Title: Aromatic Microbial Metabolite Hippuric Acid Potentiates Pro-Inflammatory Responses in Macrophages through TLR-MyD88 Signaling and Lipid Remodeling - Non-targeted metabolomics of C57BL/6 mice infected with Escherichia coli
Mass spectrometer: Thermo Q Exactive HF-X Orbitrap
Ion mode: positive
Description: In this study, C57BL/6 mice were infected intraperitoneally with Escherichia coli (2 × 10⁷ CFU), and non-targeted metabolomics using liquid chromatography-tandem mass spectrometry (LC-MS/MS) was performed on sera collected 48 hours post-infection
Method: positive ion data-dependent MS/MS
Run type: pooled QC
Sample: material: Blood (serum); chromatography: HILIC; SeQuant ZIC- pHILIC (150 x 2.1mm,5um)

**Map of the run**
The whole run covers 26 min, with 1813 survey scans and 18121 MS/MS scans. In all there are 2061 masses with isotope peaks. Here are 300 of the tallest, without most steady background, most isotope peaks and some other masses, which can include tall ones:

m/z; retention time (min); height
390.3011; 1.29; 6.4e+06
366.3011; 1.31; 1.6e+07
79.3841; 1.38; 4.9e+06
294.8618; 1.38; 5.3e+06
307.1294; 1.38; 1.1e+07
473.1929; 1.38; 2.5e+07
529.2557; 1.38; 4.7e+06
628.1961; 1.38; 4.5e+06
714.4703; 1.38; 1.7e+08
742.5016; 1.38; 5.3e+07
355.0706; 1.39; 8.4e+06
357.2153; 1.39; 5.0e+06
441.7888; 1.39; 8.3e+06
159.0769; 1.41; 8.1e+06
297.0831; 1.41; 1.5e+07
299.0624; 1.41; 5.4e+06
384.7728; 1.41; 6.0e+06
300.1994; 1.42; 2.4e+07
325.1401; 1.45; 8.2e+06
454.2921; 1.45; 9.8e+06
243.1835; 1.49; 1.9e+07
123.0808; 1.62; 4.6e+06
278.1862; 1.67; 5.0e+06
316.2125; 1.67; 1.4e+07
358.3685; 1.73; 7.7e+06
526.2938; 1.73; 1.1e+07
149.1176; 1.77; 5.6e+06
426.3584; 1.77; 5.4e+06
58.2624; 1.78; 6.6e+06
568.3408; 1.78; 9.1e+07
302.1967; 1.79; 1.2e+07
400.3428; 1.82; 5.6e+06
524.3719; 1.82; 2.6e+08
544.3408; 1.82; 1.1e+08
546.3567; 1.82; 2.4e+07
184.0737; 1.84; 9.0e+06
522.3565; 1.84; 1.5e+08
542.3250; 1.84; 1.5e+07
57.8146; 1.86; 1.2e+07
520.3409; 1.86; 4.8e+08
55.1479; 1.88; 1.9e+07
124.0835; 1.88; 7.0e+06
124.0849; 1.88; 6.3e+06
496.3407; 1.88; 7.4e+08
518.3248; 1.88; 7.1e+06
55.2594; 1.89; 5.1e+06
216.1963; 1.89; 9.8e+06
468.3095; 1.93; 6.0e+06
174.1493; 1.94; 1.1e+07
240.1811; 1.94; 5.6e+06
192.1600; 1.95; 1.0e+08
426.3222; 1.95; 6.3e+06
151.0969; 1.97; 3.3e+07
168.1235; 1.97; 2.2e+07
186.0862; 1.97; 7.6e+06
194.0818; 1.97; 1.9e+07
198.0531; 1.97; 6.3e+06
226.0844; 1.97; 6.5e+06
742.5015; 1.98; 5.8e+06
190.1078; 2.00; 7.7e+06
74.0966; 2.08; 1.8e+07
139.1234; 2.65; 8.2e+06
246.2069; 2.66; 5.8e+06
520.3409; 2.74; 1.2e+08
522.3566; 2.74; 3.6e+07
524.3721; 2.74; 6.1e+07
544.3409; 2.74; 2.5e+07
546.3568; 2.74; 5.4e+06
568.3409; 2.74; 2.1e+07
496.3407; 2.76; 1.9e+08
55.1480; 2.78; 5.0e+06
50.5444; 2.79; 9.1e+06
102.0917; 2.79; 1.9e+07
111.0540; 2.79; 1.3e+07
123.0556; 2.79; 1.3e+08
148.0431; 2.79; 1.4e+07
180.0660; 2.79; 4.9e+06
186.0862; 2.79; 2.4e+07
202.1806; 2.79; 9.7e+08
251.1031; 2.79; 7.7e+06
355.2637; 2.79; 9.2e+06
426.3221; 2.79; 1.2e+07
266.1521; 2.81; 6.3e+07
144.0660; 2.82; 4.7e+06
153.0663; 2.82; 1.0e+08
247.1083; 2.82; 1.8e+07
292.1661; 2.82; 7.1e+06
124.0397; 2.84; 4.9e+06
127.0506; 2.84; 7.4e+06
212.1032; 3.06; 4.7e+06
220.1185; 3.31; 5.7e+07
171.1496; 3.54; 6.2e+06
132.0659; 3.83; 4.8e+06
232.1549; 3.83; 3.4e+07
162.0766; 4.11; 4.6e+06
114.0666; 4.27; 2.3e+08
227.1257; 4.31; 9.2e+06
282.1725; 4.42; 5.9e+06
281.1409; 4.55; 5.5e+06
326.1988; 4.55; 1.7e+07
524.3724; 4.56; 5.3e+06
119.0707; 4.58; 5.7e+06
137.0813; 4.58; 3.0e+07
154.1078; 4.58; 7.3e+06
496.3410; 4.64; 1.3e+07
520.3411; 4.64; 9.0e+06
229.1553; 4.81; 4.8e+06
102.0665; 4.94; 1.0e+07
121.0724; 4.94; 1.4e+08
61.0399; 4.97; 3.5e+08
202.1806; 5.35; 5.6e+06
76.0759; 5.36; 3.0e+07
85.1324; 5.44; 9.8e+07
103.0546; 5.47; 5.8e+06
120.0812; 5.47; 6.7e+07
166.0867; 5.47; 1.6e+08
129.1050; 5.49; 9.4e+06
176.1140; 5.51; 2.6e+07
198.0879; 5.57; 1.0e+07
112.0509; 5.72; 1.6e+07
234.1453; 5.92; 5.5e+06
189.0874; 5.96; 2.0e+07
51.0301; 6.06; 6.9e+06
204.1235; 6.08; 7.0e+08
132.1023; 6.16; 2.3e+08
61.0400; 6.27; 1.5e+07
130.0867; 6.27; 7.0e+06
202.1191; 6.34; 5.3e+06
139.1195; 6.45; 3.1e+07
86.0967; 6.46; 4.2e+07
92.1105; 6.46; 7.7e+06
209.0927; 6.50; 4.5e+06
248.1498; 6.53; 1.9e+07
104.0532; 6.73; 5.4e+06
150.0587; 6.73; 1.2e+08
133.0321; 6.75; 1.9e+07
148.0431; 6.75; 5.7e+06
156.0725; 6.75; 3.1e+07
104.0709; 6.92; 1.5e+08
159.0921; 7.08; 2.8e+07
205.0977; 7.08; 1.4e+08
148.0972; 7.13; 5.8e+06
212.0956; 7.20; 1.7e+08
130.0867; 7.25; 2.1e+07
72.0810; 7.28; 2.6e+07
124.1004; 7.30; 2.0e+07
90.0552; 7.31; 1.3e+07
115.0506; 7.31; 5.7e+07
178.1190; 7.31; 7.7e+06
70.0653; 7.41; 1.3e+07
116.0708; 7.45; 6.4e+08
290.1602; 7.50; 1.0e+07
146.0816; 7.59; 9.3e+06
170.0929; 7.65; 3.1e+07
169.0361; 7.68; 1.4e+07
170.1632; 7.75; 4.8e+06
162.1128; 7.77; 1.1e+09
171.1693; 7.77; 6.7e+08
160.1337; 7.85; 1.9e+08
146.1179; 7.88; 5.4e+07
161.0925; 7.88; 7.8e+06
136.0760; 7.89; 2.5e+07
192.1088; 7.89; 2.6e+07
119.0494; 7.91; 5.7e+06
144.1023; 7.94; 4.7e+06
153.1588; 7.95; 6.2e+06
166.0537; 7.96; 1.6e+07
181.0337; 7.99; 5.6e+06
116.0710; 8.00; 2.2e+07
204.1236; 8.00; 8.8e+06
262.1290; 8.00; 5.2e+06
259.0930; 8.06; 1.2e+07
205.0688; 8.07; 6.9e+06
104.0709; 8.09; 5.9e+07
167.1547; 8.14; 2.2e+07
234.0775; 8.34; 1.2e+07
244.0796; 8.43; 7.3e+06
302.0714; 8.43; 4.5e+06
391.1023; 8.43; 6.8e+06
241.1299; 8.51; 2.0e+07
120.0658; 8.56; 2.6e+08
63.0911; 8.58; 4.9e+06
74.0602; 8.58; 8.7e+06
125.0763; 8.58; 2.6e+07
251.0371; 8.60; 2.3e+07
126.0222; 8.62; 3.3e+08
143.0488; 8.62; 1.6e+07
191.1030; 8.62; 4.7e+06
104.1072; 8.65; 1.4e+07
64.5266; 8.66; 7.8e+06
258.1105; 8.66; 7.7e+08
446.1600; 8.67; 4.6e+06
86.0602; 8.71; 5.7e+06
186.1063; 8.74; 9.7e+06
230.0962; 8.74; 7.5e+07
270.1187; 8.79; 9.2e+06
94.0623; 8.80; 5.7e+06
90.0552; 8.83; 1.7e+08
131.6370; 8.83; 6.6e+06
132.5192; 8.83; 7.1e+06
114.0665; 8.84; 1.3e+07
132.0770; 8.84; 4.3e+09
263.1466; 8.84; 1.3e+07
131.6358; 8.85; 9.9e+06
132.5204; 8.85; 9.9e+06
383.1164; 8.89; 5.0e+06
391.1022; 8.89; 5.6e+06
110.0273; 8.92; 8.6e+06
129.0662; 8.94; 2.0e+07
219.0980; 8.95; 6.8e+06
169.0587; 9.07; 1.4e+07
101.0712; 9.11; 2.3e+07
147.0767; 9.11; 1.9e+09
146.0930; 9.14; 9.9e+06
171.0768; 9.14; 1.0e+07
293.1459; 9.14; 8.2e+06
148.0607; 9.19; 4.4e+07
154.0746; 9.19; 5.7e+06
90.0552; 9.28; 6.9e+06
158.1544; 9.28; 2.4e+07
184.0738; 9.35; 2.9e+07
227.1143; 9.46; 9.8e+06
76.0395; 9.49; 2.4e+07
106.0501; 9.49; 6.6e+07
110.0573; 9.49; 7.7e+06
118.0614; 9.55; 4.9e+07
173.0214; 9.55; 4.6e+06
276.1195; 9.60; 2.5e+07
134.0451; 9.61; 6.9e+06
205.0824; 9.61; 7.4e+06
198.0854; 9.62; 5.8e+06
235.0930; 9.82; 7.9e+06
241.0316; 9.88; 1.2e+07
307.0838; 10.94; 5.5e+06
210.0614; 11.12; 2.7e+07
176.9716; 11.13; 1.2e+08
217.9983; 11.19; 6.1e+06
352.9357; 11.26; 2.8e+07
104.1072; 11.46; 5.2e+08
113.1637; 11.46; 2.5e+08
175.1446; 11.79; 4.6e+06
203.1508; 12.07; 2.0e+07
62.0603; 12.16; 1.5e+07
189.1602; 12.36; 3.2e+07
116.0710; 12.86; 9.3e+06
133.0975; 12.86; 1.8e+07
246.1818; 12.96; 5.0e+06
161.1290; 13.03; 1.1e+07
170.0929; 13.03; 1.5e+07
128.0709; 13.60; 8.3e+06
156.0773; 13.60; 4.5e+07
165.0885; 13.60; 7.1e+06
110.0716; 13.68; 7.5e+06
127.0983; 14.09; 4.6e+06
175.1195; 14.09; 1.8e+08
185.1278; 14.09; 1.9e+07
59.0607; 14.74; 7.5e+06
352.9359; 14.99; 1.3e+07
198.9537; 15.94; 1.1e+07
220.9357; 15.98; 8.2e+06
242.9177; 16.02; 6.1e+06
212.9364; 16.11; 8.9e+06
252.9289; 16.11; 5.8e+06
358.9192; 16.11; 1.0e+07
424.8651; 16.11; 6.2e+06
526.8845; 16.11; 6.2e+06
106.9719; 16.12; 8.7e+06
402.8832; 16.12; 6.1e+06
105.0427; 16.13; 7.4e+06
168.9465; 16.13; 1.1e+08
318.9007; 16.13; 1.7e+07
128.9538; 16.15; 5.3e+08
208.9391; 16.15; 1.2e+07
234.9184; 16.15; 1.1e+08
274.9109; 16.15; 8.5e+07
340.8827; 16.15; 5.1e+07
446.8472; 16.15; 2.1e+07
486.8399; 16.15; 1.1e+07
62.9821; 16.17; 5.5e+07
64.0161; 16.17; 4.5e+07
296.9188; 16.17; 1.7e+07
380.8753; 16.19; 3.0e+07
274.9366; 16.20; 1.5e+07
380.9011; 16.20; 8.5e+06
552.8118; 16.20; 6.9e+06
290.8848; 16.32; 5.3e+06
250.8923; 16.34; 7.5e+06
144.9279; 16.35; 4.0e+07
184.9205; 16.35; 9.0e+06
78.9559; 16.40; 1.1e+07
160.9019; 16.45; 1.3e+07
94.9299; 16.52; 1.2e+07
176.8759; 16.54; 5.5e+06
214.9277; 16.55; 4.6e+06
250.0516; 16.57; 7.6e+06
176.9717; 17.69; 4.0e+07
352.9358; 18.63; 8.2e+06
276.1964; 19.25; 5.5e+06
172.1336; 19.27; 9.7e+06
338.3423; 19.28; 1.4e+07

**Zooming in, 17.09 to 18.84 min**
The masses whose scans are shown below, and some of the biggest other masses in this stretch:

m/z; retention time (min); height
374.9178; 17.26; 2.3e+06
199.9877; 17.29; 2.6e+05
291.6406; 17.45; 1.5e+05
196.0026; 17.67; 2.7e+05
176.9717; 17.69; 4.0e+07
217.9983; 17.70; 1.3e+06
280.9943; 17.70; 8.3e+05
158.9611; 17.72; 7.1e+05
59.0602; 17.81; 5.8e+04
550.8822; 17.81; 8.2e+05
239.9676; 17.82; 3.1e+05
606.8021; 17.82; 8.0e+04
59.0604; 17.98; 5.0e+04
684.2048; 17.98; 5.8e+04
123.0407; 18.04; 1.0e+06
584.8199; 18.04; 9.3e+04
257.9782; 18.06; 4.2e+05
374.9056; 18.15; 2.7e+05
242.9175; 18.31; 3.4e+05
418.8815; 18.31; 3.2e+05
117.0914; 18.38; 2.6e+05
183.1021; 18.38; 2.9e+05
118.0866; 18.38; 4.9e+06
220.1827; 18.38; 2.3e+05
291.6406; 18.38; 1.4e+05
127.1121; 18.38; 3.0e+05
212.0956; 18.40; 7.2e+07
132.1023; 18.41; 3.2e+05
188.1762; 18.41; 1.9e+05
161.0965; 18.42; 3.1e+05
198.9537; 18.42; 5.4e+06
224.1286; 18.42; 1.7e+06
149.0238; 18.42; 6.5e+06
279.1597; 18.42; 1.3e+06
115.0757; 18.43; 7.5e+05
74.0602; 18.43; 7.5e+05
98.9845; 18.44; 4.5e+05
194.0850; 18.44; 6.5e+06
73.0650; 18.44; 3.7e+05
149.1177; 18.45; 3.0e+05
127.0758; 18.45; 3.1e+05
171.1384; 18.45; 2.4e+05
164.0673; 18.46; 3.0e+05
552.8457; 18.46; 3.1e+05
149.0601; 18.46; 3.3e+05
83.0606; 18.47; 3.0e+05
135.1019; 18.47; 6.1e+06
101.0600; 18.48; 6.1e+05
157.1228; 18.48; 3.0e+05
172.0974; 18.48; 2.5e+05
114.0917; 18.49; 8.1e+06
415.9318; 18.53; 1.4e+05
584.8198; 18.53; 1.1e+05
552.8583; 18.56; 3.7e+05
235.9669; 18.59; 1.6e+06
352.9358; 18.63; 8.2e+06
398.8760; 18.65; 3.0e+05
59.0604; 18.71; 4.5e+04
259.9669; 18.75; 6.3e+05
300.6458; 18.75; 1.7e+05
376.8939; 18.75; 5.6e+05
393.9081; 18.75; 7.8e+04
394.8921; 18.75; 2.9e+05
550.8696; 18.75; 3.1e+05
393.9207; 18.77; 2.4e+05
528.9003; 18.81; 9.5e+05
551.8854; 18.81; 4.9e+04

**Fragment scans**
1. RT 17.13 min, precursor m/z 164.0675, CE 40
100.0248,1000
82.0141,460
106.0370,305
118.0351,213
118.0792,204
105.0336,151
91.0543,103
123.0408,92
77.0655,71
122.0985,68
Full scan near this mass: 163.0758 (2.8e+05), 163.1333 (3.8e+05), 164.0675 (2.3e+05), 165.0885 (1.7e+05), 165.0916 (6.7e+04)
Likely magnesium adduct ion: MgC6H10N3O+.

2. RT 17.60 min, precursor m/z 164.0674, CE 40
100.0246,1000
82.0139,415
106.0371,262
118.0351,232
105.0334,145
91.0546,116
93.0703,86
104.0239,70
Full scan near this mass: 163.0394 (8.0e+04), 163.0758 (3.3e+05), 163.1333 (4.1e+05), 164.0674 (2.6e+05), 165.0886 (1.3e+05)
Likely magnesium adduct ion: MgC6H10N3O+.

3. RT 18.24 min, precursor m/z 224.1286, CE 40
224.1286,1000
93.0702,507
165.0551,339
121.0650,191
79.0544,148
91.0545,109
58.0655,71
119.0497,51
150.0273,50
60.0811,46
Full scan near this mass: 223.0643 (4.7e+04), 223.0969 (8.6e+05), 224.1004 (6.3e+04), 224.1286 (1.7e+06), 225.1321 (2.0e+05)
Ion formula C12H18NO3+; adduct and structure open.
Assigned peaks:
58.0655 C3H8N+
60.0811 C3H10N+
79.0544 C6H7+
91.0545 C7H7+
93.0702 C7H9+
119.0497 C8H7O+
121.0650 C8H9O+
165.0551 C9H9O3+ (C3H9N lost)
224.1286 precursor
Candidates for C12H18NO3 [M]+, with the chance of each:
10% tyrosine betaine, C[N+](C)(C)C(Cc1ccc(O)cc1)C(=O)O
5% C[N+](C)(C)CC(OC(=O)O)c1ccccc1 (in silico)
85% something else

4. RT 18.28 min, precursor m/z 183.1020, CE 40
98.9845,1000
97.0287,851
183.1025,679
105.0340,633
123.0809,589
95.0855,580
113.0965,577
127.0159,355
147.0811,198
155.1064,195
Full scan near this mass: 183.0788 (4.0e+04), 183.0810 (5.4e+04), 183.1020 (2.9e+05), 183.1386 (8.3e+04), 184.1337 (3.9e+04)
Ion formula C10H15O3+; adduct and structure open.
Assigned peaks:
95.0855 C7H11+ (C3H4O3 lost)
97.0287 C5H5O2+ (C5H10O lost)
105.0340 C7H5O+
113.0965 C7H13O+ (C3H2O2 lost)
123.0809 C8H11O+ (C2H4O2 lost)
147.0811 C10H11O+ (2 H2O lost)
155.1064 C9H15O2+ (CO lost)
183.1025 precursor

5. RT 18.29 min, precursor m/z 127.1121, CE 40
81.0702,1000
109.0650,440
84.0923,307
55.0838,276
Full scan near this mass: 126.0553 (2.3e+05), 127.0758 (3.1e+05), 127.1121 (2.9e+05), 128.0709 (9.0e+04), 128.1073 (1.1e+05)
Ion formula C8H15O+; adduct and structure open. The spectrum may be mixed.

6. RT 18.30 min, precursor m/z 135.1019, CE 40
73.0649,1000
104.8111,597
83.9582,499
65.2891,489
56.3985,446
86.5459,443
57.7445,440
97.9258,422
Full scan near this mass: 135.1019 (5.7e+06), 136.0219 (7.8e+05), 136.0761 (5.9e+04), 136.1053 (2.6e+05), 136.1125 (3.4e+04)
Likely formula C6H14O3 ([M+H]+, ion C6H15O3+). Much of the strong signal is not assigned to this ion.

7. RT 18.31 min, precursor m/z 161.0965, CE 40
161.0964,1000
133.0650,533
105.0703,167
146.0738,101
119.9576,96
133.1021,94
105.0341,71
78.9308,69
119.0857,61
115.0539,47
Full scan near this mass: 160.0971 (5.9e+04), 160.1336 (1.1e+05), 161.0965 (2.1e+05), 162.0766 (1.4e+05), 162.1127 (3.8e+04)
Ion formula C11H13O+; adduct and structure open.
Assigned peaks:
105.0341 C7H5O+ (C4H8 lost)
105.0703 C8H9+ (C3H4O lost)
115.0539 C9H7+ (C2H6O lost)
119.0857 C9H11+ (C2H2O lost)
133.0650 C9H9O+ (C2H4 lost)
133.1021 C10H13+ (CO lost)
146.0738 C10H10O+•
161.0964 precursor

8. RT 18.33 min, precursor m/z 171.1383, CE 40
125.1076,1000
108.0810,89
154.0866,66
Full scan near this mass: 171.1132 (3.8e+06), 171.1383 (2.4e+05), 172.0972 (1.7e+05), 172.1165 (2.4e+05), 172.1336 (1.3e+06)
Tentative composition C10H19O2+. The spectrum may be mixed.

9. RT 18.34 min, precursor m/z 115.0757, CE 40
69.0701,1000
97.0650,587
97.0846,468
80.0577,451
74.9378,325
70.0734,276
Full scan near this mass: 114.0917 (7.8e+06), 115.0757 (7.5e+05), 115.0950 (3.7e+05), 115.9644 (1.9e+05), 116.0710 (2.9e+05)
Likely formula C6H10O2 ([M+H]+, ion C6H11O2+).
Assigned peaks:
69.0701 C5H9+ (CH2O2 lost)
97.0650 C6H9O+ (H2O lost)
Candidates for C6H10O2 [M+H]+, with the chance of each:
44% Caprolactone, O=C1CCCCCO1
4% Hexane-2,5-dione, CC(=O)CCC(C)=O
4% Gamma-Caprolactone, CCC1CCC(=O)O1
4% 3,4-hexanedione, CCC(=O)C(=O)CC
44% something else

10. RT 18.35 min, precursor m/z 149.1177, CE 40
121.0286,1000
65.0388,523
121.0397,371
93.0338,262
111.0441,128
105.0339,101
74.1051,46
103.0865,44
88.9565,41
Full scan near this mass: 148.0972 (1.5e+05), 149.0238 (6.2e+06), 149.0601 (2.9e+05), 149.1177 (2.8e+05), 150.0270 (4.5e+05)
Tentative composition C7H17O3+. The spectrum may be mixed.

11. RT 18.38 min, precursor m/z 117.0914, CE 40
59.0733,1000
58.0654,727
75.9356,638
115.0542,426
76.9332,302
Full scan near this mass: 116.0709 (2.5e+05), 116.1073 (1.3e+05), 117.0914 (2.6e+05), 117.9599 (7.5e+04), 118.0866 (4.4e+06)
Tentative composition C6H13O2+. Much of the strong signal is not assigned to this ion.

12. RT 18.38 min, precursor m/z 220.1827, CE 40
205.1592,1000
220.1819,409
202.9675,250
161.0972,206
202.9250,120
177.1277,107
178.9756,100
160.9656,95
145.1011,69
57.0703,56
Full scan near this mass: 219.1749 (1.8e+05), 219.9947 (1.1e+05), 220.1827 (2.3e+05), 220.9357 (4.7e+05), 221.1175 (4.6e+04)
Fragments with one fitting formula: 145.1011 C11H13+, 57.0703 C4H9+.

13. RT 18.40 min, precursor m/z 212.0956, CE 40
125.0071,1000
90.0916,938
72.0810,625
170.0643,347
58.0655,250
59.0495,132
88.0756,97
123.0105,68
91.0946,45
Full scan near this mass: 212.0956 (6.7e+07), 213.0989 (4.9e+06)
Likely formula C7H17NO4S ([M+H]+, ion C7H18NO4S+).
Assigned peaks:
58.0655 C3H8N+
59.0495 C3H7O+
72.0810 C4H10N+
88.0756 C4H10NO+
90.0916 C4H12NO+
123.0105 C3H7O3S+ (C4H11NO lost)
Candidates for C7H17NO4S [M+H]+, with the chance of each:
34% C[N+](C)(CCO)CCCS(=O)(=O)[O-]
4% CCN(CCO)CCCS(=O)(=O)O (in silico)
62% something else

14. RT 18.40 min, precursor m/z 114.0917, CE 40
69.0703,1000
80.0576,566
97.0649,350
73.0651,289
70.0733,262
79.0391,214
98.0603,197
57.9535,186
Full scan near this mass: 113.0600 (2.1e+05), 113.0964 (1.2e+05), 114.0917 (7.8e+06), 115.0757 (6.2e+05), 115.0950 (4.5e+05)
Likely formula C6H11NO ([M+H]+, ion C6H12NO+).
Assigned peaks:
69.0703 C5H9+ (CH3NO lost)
73.0651 C4H9O+ (C2H3N lost)
97.0649 C6H9O+ (NH3 lost)
98.0603 C5H8NO+ (CH4 lost)

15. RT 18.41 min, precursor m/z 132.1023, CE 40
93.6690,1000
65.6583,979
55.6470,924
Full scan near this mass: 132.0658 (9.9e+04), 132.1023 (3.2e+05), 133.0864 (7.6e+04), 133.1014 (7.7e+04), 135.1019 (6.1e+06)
Ion formula C6H14NO2+; adduct and structure open. This ion alone may not settle the call. Much of the strong signal is not assigned to this ion.

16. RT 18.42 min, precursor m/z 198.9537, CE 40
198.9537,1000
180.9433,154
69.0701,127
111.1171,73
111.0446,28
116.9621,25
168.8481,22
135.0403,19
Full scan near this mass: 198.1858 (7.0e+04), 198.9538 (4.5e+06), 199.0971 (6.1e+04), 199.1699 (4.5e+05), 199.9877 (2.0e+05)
Likely Medronic acid, O=P(O)(O)CP(=O)(O)O (CH6O6P2, [M+Na]+).

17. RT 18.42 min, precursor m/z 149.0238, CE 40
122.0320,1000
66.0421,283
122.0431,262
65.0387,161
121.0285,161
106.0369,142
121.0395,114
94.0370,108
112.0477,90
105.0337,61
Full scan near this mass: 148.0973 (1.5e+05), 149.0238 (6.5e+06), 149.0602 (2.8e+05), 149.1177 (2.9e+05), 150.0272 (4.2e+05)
Tentative composition C8H5O3+. Much of the strong signal is not assigned to this ion.

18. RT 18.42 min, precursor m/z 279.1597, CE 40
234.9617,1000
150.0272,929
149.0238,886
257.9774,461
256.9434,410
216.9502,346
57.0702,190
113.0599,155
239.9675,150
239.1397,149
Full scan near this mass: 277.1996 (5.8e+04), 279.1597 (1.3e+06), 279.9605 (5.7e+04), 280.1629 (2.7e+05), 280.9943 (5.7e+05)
Ion formula C16H23O4+; adduct and structure open. Much of the strong signal is not assigned to this ion.

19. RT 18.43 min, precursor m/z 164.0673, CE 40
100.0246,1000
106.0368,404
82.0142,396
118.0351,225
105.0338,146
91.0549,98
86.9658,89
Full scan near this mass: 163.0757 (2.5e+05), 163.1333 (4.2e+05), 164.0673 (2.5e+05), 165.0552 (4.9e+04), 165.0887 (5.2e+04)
Likely magnesium adduct ion: MgC6H10N3O+.

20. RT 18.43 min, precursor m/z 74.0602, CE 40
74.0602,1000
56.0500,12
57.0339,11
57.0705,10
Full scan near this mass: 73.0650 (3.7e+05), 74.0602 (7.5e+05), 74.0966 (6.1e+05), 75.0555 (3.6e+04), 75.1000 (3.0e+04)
Likely formula C3H7NO ([M+H]+, ion C3H8NO+).
Assigned peaks:
56.0500 C3H6N+ (H2O lost)
57.0339 C3H5O+ (NH3 lost)
74.0602 precursor
Candidates for C3H7NO [M+H]+, with the chance of each:
31% Aminoacetone, CC(=O)CN
69% something else

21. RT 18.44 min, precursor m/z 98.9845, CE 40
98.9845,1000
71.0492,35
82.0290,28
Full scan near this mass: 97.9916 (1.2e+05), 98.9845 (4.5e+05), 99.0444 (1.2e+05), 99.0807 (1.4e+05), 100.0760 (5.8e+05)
Tentative composition H4O4P+. Possibly formed in the source.

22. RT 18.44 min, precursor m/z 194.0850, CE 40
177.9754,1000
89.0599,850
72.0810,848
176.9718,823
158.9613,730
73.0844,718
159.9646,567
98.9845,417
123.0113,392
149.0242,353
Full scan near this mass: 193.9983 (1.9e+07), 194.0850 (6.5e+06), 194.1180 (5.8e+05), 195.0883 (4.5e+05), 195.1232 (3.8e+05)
Ion formula C7H16NO3S+; adduct and structure open. This ion alone may not settle the call. Much of the strong signal is not assigned to this ion. The spectrum may be mixed.

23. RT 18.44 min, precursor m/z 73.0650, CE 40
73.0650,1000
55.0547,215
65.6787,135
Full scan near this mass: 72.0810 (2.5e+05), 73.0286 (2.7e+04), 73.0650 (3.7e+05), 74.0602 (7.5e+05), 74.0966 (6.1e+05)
Ion formula C4H9O+; adduct and structure open. Possibly formed in the source.
Assigned peaks:
55.0547 C4H7+ (H2O lost)
73.0650 precursor

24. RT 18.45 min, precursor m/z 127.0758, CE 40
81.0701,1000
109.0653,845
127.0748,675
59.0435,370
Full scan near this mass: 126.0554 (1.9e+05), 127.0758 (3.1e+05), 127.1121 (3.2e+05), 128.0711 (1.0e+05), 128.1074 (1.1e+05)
Likely formula C7H10O2 ([M+H]+, ion C7H11O2+). The spectrum may be mixed.
Assigned peaks:
81.0701 C6H9+ (CH2O2 lost)
109.0653 C7H9O+ (H2O lost)
127.0748 precursor
Candidates for C7H10O2 [M+H]+, with the chance of each:
30% 1-Cyclohexene-1-carboxylic acid, O=C(O)C1=CCCCC1
70% something else

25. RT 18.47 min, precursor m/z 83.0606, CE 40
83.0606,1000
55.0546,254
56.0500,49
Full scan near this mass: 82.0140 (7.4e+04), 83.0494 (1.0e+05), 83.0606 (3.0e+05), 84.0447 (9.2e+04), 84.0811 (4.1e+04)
Likely formula C4H6N2 ([M+H]+, ion C4H7N2+).

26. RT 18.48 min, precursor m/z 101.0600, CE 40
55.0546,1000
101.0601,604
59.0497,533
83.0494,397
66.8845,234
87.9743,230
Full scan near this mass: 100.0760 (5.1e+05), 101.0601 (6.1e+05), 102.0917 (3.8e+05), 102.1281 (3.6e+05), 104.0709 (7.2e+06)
[M+H]+ of C5H8O2; a weak lead is 5-valerolactone, O=C1CCCCO1 or something close to it.
Assigned peaks:
55.0546 C4H7+ (CH2O2 lost)
59.0497 C3H7O+ (C2H2O lost)
83.0494 C5H7O+ (H2O lost)
101.0601 precursor
Candidates for C5H8O2 [M+H]+, with the chance of each:
48% 5-valerolactone, O=C1CCCCO1
7% Gamma-Valerolactone, CC1CCC(=O)O1
4% CC1COC(=O)C1
41% something else

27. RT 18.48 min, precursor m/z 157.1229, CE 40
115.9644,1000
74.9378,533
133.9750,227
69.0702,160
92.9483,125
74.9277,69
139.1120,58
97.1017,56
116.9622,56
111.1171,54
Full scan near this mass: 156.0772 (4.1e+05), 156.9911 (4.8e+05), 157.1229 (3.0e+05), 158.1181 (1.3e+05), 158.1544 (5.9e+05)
Tentative composition C9H17O2+. This ion alone may not settle the call. Much of the strong signal is not assigned to this ion. The spectrum may be mixed.

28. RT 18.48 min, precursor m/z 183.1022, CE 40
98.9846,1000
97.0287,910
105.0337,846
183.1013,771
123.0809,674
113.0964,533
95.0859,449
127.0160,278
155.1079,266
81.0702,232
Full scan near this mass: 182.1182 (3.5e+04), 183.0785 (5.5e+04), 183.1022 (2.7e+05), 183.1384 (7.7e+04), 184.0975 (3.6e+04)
Ion formula C10H15O3+; adduct and structure open.
Assigned peaks:
81.0702 C6H9+
95.0859 C7H11+ (C3H4O3 lost)
97.0287 C5H5O2+ (C5H10O lost)
105.0337 C7H5O+
113.0964 C7H13O+ (C3H2O2 lost)
123.0809 C8H11O+ (C2H4O2 lost)
155.1079 C9H15O2+ (CO lost)
183.1013 precursor

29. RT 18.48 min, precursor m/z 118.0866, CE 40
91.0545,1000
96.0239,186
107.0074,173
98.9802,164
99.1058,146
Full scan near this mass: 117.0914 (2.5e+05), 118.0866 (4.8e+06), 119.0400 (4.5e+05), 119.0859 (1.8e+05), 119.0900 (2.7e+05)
Ion formula C5H12NO2+; adduct and structure open. Much of the strong signal is not assigned to this ion.

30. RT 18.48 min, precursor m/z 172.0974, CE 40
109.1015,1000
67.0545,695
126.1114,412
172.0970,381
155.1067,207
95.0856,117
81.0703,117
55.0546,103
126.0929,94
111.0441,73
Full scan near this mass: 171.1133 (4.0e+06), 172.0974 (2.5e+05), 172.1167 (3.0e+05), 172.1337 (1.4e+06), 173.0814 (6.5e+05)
Ion formula C8H14NO3+; adduct and structure open. The spectrum may be mixed.

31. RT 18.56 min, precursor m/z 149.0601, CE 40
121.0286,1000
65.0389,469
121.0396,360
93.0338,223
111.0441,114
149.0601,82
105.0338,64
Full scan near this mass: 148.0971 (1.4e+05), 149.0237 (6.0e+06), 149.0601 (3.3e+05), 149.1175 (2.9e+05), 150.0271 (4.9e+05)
Ion formula C9H9O2+; adduct and structure open.
Assigned peaks:
65.0389 C5H5+ (C4H4O2 lost)
93.0338 C6H5O+ (C3H4O lost)
105.0338 C7H5O+ (C2H4O lost)
111.0441 C6H7O2+ (C3H2 lost)
121.0286 C7H5O2+ (C2H4 lost)
149.0601 precursor
Candidates for C9H10O3 [M+H-H2O]+, with the chance of each:
23% Ethyl salicylate, CCOC(=O)c1ccccc1O
3% 2-Ethoxybenzoic acid, CCOc1ccccc1C(=O)O
74% something else

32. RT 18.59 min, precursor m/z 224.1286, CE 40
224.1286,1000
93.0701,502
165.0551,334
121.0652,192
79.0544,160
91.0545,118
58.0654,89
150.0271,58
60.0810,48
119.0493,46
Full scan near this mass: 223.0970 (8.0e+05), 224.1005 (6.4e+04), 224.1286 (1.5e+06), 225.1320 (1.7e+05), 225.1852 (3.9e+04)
Ion formula C12H18NO3+; adduct and structure open.
Assigned peaks:
58.0654 C3H8N+
60.0810 C3H10N+
79.0544 C6H7+
91.0545 C7H7+
93.0701 C7H9+
119.0493 C8H7O+
121.0652 C8H9O+
165.0551 C9H9O3+ (C3H9N lost)
224.1286 precursor
Candidates for C12H18NO3 [M]+, with the chance of each:
10% tyrosine betaine, C[N+](C)(C)C(Cc1ccc(O)cc1)C(=O)O
5% C[N+](C)(C)CC(OC(=O)O)c1ccccc1 (in silico)
85% something else

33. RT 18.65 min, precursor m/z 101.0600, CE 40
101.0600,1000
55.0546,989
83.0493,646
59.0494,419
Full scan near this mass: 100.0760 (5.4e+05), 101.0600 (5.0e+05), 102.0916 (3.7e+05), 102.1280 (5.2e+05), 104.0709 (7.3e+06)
Likely formula C5H8O2 ([M+H]+, ion C5H9O2+).
Assigned peaks:
55.0546 C4H7+ (CH2O2 lost)
59.0494 C3H7O+ (C2H2O lost)
83.0493 C5H7O+ (H2O lost)
101.0600 precursor
Candidates for C5H8O2 [M+H]+, with the chance of each:
24% 5-valerolactone, O=C1CCCCO1
9% pent-2-enoic acid, CCC=CC(=O)O
5% 4-ethyloxetan-2-one, CCC1CC(=O)O1
62% something else

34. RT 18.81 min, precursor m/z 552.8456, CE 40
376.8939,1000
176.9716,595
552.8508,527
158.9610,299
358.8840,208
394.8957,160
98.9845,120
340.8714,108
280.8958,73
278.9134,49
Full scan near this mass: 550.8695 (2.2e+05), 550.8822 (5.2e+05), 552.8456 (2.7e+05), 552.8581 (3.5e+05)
Likely inorganic or metal-containing ion. The spectrum may be mixed.

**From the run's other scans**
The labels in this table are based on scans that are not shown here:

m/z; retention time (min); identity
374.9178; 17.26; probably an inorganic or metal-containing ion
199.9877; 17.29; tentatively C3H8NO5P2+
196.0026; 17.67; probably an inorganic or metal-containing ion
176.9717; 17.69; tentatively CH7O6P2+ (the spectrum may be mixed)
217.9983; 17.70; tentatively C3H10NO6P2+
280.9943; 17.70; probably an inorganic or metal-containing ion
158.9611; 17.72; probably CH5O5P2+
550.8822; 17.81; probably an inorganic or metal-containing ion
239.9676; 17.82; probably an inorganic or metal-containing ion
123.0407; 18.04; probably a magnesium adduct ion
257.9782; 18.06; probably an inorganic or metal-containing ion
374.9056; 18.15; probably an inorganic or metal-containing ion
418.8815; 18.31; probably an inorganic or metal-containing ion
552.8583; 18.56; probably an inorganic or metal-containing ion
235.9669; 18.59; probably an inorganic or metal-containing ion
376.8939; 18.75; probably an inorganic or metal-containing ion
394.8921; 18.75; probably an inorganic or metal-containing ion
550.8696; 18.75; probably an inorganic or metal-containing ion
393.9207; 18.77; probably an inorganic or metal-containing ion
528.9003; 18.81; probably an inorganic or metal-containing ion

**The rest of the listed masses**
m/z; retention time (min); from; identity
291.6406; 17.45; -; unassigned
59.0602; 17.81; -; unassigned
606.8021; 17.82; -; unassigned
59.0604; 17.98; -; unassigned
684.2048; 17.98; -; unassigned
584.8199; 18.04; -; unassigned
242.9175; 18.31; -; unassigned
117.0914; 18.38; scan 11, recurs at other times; tentatively C6H13O2+ (the spectrum may be mixed) (perhaps background, or a peak's tail)
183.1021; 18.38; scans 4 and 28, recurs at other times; C10H15O3+ (perhaps background, or a peak's tail)
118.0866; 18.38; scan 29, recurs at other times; probably C5H12NO2+ (the spectrum may be mixed) (perhaps background, or a peak's tail)
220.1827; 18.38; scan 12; unassigned
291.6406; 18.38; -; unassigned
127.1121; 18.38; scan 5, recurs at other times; probably C8H15O+ (the spectrum may be mixed) (perhaps background, or a peak's tail)
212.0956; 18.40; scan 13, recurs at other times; probably C7H17NO4S [M+H]+ (perhaps background, or a peak's tail)
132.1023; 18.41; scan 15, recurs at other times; probably C6H14NO2+ (the spectrum may be mixed) (perhaps background, or a peak's tail)
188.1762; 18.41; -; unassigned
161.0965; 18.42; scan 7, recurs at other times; C11H13O+ (perhaps background, or a peak's tail)
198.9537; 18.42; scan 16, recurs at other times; likely Medronic acid, CH6O6P2 [M+Na]+ (perhaps background, or a peak's tail)
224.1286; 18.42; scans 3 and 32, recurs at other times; C12H18NO3+ (perhaps background, or a peak's tail)
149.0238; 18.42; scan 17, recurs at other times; tentatively C8H5O3+ (the spectrum may be mixed) (perhaps background, or a peak's tail)
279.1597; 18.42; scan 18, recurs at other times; probably C16H23O4+ (the spectrum may be mixed) (perhaps background, or a peak's tail)
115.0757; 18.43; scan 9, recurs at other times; probably C6H10O2 [M+H]+ (perhaps background, or a peak's tail)
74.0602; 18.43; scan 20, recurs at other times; probably C3H7NO [M+H]+ (perhaps background, or a peak's tail)
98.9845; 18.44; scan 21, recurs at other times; tentatively H4O4P+ (perhaps background, or a peak's tail)
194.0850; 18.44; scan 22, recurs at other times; probably C7H16NO3S+ (the spectrum may be mixed) (perhaps background, or a peak's tail)
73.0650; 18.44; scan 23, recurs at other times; probably C4H9O+ (perhaps background, or a peak's tail)
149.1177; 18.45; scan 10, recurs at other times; tentatively C7H17O3+ (the spectrum may be mixed) (perhaps background, or a peak's tail)
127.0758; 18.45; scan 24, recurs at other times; probably C7H10O2 [M+H]+ (the spectrum may be mixed) (perhaps background, or a peak's tail)
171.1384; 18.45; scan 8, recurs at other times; tentatively C10H19O2+ (the spectrum may be mixed) (perhaps background, or a peak's tail)
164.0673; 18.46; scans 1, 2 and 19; probably a magnesium adduct ion
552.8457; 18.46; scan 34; probably an inorganic or metal-containing ion
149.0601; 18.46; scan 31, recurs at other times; C9H9O2+ (perhaps background, or a peak's tail)
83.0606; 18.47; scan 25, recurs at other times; probably C4H6N2 [M+H]+ (perhaps background, or a peak's tail)
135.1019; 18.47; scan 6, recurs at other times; probably C6H14O3 [M+H]+ (the spectrum may be mixed) (perhaps background, or a peak's tail)
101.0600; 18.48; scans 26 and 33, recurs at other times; tentatively 5-valerolactone or an isomer, C5H8O2 [M+H]+ (perhaps background, or a peak's tail)
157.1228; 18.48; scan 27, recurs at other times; tentatively C9H17O2+ (the spectrum may be mixed) (perhaps background, or a peak's tail)
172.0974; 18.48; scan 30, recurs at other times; probably C8H14NO3+ (the spectrum may be mixed) (perhaps background, or a peak's tail)
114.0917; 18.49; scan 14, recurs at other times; probably C6H11NO [M+H]+ (perhaps background, or a peak's tail)
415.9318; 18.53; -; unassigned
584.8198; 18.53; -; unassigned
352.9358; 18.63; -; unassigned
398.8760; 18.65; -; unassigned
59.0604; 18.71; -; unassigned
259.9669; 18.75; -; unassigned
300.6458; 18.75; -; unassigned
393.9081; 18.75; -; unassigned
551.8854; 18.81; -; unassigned